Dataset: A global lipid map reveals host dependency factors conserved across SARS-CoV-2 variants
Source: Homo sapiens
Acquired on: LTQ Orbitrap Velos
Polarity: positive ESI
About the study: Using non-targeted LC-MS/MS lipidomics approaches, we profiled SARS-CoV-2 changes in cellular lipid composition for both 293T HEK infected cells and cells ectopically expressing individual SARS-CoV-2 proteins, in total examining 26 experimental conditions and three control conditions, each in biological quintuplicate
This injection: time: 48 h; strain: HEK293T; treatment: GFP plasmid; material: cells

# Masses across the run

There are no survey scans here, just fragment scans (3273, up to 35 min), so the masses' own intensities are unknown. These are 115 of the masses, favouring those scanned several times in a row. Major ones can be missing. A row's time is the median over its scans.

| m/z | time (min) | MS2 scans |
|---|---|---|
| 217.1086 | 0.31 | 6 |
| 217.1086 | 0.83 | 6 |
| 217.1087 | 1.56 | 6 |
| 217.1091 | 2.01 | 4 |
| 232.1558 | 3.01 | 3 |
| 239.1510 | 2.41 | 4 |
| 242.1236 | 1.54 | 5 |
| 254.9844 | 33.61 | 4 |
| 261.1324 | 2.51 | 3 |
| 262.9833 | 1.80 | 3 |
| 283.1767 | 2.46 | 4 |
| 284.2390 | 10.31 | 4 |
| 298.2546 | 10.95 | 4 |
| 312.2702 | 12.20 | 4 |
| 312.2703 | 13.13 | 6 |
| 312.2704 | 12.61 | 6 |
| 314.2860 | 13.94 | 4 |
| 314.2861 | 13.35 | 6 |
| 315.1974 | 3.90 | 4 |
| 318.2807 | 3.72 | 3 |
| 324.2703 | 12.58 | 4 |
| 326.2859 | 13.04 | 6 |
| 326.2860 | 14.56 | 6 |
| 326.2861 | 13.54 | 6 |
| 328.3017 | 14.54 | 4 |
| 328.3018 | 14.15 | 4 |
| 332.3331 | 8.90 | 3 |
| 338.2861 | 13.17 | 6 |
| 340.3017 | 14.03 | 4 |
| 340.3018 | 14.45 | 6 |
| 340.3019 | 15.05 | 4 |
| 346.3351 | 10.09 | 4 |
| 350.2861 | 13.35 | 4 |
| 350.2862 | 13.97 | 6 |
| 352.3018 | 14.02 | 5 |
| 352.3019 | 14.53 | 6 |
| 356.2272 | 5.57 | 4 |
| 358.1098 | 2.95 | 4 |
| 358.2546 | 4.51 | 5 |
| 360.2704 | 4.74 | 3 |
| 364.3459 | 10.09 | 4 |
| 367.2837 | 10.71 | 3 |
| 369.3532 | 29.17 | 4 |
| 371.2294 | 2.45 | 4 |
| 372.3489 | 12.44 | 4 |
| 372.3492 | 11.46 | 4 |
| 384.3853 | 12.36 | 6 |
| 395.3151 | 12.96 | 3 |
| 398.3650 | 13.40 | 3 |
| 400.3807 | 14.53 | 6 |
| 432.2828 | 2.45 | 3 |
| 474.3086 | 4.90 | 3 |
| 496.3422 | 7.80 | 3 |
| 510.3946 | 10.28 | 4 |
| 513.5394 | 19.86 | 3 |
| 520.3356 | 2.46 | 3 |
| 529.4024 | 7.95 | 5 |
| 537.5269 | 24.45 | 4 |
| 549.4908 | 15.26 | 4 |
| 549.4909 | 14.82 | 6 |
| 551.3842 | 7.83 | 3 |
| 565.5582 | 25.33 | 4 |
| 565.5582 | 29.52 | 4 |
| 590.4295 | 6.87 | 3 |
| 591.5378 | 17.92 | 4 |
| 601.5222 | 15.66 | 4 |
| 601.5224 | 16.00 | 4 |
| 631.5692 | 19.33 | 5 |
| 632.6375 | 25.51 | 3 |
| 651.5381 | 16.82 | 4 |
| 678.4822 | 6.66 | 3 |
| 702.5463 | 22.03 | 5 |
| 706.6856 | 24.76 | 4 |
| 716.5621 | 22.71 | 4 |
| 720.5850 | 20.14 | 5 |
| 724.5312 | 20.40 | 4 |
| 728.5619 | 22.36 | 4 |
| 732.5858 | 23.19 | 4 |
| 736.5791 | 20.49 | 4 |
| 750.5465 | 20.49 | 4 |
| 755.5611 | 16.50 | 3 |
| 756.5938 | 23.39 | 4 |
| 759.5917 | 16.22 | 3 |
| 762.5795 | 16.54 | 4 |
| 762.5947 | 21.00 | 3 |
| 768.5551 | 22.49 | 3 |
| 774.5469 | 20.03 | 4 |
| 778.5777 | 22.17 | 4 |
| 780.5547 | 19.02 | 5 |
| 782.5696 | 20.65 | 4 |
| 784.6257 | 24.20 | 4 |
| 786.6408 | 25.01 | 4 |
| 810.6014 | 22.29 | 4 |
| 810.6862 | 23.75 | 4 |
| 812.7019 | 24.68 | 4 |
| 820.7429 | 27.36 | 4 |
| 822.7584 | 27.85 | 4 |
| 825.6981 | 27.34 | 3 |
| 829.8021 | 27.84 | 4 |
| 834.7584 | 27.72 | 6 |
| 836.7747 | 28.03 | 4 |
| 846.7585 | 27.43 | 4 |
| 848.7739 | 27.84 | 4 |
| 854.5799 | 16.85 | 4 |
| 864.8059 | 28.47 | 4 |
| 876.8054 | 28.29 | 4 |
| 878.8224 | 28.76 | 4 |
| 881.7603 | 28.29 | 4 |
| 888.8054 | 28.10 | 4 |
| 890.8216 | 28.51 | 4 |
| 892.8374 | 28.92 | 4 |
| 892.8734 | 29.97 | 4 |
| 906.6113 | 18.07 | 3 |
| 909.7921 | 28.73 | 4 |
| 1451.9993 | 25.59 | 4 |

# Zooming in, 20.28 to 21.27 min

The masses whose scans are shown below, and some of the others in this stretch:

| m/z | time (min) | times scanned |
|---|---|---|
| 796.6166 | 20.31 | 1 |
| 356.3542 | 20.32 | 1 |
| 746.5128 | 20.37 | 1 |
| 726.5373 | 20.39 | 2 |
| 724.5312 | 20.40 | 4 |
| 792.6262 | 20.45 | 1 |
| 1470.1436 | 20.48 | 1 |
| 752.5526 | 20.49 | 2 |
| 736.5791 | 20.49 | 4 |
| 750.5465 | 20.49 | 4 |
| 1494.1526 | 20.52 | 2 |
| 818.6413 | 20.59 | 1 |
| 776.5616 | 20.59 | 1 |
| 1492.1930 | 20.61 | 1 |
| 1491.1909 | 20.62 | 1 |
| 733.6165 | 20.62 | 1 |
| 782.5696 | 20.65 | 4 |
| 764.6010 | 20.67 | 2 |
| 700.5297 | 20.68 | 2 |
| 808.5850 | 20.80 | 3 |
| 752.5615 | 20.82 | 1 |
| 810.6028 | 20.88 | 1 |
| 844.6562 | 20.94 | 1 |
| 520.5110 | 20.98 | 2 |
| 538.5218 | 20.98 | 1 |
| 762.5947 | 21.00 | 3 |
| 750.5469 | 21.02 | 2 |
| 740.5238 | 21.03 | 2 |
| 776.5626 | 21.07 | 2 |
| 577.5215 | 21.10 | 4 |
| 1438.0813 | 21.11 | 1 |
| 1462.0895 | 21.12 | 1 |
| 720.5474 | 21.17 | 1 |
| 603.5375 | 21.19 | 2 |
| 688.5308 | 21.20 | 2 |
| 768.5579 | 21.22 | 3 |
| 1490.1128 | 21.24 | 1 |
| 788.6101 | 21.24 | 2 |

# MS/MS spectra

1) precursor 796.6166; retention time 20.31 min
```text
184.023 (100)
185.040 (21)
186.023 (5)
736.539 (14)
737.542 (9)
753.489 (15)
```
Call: Tentative composition C46H85NO7P+. What was isolated is the M+2 isotope of that ion.

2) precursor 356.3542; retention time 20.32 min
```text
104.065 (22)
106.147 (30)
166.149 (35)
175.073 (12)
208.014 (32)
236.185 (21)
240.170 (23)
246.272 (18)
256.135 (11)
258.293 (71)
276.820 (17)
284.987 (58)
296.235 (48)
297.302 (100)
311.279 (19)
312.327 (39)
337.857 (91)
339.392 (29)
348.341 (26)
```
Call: Tentative composition C22H46NO2+. Some main peaks are unassigned, so the spectrum may be mixed.

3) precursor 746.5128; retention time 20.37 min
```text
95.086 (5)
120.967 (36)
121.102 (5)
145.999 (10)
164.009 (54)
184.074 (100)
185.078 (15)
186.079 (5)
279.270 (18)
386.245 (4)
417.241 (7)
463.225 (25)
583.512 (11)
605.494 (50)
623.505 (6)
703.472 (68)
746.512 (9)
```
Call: Tentative composition C41H74NNaO7P+. Confidence 0.72. Class: Glycerophospholipids.
Peaks:
95.086: C7H11+
121.102: C9H13+
145.999: C2H6NNaO3P+
164.009: C2H8NNaO4P+
279.270: C19H35O+
386.245: C18H38NNaO4P+
417.241: C19H39NaO6P+
463.225: C23H37NaO6P+
583.512: C39H67O3+ loss of C2H7NNaO4P
703.472: C39H69NaO7P+ loss of C2H5N
746.512: C41H74NNaO7P+ (precursor)

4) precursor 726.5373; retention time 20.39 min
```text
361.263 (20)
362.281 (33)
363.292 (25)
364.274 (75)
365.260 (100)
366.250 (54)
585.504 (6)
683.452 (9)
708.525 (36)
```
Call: Tentative composition C41H75NO7P+. What was isolated is the M+2 isotope of that ion.

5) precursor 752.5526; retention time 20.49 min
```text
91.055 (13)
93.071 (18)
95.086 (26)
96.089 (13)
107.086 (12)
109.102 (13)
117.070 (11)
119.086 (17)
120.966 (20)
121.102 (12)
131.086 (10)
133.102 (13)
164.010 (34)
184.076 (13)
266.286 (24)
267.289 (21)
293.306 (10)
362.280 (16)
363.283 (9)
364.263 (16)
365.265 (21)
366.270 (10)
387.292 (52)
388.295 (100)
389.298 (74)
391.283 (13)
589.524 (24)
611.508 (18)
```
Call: Fragments with one fitting formula: 133.102 C10H13+, 131.086 C10H11+, 121.102 C9H13+, 119.086 C9H11+, 117.070 C9H9+, 109.102 C8H13+, 107.086 C8H11+, 95.086 C7H11+, 93.071 C7H9+, 91.055 C7H7+.

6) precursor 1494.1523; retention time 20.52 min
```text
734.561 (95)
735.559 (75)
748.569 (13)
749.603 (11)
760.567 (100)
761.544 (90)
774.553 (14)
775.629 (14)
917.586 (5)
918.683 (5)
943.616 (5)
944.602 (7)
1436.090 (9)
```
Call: Tentative composition C80H164N2NaO16P2+. This ion alone may not settle the call. Some main peaks are unassigned, so the spectrum may be mixed.

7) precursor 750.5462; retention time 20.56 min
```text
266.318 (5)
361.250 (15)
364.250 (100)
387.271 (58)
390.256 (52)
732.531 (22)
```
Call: Composition C43H77NO7P+; not identified further. Confidence 0.96. Class: Glycerophospholipids. This scan alone may not settle the call.
Peaks:
364.250: C21H34NO4+
387.271: C28H35O+

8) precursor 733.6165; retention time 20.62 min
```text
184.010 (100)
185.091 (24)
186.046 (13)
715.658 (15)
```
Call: Tentative composition C41H84N2O6P+. What was isolated is the M+2 isotope of that ion.

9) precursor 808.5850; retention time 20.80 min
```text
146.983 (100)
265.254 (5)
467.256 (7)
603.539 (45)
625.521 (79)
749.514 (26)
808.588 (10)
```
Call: Composition C44H84NNaO8P+; not identified further. Confidence 0.95. Class: Glycerophospholipids.
Peaks:
146.983: C2H5NaO4P+
265.254: C18H33O+
467.256: C23H41NaO6P+
603.539: C39H71O4+
749.514: C41H75NaO8P+ loss of C3H9N
808.588: C44H84NNaO8P+ (precursor)

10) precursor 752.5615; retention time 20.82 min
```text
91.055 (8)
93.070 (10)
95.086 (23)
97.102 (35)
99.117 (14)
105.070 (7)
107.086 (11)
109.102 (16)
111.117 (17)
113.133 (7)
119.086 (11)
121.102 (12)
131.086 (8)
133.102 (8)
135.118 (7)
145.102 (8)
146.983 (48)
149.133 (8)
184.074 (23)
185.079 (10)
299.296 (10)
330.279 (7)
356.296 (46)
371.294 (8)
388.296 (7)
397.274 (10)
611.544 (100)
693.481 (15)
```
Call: Composition C43H79NO7P+; not identified further. Confidence 0.99. Class: Glycerophospholipids.
Peaks:
91.055: C7H7+
93.070: C7H9+
95.086: C7H11+
97.102: C7H13+
99.117: C7H15+
105.070: C8H9+
107.086: C8H11+
109.102: C8H13+
111.117: C8H15+
113.133: C8H17+
119.086: C9H11+
121.102: C9H13+
131.086: C10H11+
133.102: C10H13+
135.118: C10H15+
145.102: C11H13+
149.133: C11H17+
184.074: C5H15NO4P+
299.296: C19H39O2+
356.296: C24H38NO+
397.274: C19H42O6P+
611.544: C41H71O3+ loss of C2H8NO4P

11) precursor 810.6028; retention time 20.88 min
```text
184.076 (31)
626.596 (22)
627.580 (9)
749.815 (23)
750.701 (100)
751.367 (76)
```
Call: Tentative composition C46H85NO8P+. This scan alone may not settle the call. Some main peaks are unassigned, so the spectrum may be mixed.

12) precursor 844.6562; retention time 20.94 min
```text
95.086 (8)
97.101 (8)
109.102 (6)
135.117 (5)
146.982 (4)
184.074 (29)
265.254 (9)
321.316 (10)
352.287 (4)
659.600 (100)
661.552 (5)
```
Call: Fragments with one fitting formula: 109.102 C8H13+, 95.086 C7H11+.

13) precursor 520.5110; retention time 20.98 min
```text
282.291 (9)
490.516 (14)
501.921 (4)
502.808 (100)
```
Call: Reads as inorganic or metal-containing ion. This scan alone may not settle the call. Confidence 0.78.

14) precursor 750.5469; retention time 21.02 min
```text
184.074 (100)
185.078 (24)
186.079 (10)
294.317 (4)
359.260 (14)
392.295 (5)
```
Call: Tentative composition C43H77NO7P+. Confidence 0.82. Class: Glycerophospholipids.
Peaks:
184.074: C5H15NO4P+
294.317: C20H40N+
359.260: C23H35O3+
392.295: C20H43NO4P+

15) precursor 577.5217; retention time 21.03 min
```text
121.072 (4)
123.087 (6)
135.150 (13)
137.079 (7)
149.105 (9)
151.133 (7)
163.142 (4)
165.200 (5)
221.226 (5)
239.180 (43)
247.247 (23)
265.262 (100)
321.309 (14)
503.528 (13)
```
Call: Composition C37H69O4+; not identified further. This scan alone may not settle the call. Some main peaks are unassigned, so the spectrum may be mixed.

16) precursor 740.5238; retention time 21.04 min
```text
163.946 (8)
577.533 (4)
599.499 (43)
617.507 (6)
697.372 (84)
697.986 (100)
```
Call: Composition C39H76NNaO8P+; not identified further. This scan alone may not settle the call. Some main peaks are unassigned, so the spectrum may be mixed.

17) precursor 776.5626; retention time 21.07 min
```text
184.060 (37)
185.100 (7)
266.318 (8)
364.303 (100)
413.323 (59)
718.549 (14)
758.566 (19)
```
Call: Tentative composition C45H79NO7P+. This scan alone may not settle the call.

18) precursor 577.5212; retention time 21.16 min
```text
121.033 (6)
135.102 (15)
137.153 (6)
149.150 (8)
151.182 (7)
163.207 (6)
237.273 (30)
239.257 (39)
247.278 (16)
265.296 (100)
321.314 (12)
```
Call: Tentative composition C37H69O4+. This scan alone may not settle the call. Some main peaks are unassigned, so the spectrum may be mixed.

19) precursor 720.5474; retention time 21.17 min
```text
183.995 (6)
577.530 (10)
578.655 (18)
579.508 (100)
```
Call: Tentative composition C39H77NO8P+. What was isolated is the M+2 isotope of that ion.

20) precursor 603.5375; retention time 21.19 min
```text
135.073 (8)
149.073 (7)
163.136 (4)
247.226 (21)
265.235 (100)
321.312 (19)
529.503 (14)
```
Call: Composition C39H71O4+; not identified further. This scan alone may not settle the call. Some main peaks are unassigned, so the spectrum may be mixed.

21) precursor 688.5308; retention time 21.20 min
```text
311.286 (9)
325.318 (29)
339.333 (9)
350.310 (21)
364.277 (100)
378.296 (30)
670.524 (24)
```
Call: Tentative composition C38H75NO7P+.

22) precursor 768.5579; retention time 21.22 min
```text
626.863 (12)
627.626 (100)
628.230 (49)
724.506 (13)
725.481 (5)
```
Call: Tentative composition C43H79NO8P+. Some main peaks are unassigned, so the spectrum may be mixed.

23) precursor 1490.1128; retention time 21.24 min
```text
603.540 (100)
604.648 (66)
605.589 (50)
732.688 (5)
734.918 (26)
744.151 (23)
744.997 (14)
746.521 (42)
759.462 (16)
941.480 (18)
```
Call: Tentative composition C83H159O17P2+. Some main peaks are unassigned, so the spectrum may be mixed.

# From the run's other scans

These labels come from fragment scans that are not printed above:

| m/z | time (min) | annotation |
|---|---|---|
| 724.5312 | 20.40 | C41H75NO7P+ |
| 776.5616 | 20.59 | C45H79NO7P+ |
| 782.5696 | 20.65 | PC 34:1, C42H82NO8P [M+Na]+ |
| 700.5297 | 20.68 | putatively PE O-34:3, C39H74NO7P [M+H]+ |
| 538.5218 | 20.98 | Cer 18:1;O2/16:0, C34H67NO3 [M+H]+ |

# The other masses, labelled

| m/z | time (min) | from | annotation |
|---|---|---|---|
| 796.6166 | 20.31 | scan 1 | perhaps an isotope peak of C46H85NO7P+ |
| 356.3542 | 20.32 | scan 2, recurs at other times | tentatively C22H46NO2+ (the spectrum may be mixed) (perhaps background, or a peak's tail) |
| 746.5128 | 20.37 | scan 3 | tentatively C41H74NNaO7P+ |
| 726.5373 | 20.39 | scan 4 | perhaps an isotope peak of C41H75NO7P+ |
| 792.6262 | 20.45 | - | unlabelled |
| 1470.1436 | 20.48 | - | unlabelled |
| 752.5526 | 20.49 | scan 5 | unlabelled |
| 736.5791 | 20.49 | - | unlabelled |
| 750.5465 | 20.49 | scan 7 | probably C43H77NO7P+ |
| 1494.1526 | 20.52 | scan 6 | tentatively C80H164N2NaO16P2+ (the spectrum may be mixed) |
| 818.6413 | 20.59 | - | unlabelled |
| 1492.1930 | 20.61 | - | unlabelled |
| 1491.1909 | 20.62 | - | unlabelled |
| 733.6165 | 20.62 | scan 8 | perhaps an isotope peak of C41H84N2O6P+ |
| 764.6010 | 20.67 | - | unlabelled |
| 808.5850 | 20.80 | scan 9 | C44H84NNaO8P+ |
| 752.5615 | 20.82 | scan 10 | C43H79NO7P+ |
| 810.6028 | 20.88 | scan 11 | tentatively C46H85NO8P+ (the spectrum may be mixed) |
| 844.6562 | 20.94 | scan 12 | unlabelled |
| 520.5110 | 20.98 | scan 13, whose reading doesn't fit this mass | unlabelled |
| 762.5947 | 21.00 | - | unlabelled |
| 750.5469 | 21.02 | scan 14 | tentatively C43H77NO7P+ |
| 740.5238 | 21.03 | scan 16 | probably C39H76NNaO8P+ (the spectrum may be mixed) |
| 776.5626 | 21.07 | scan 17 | tentatively C45H79NO7P+ |
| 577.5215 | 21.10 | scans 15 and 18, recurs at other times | probably C37H69O4+ (the spectrum may be mixed) (perhaps background, or a peak's tail) |
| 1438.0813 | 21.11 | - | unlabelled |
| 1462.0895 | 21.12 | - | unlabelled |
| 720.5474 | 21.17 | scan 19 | perhaps an isotope peak of C39H77NO8P+ |
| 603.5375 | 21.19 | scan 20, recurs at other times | probably C39H71O4+ (the spectrum may be mixed) (perhaps background, or a peak's tail) |
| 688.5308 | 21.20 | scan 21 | tentatively C38H75NO7P+ |
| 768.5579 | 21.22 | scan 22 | tentatively C43H79NO8P+ (the spectrum may be mixed) |
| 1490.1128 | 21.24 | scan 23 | tentatively C83H159O17P2+ (the spectrum may be mixed) |
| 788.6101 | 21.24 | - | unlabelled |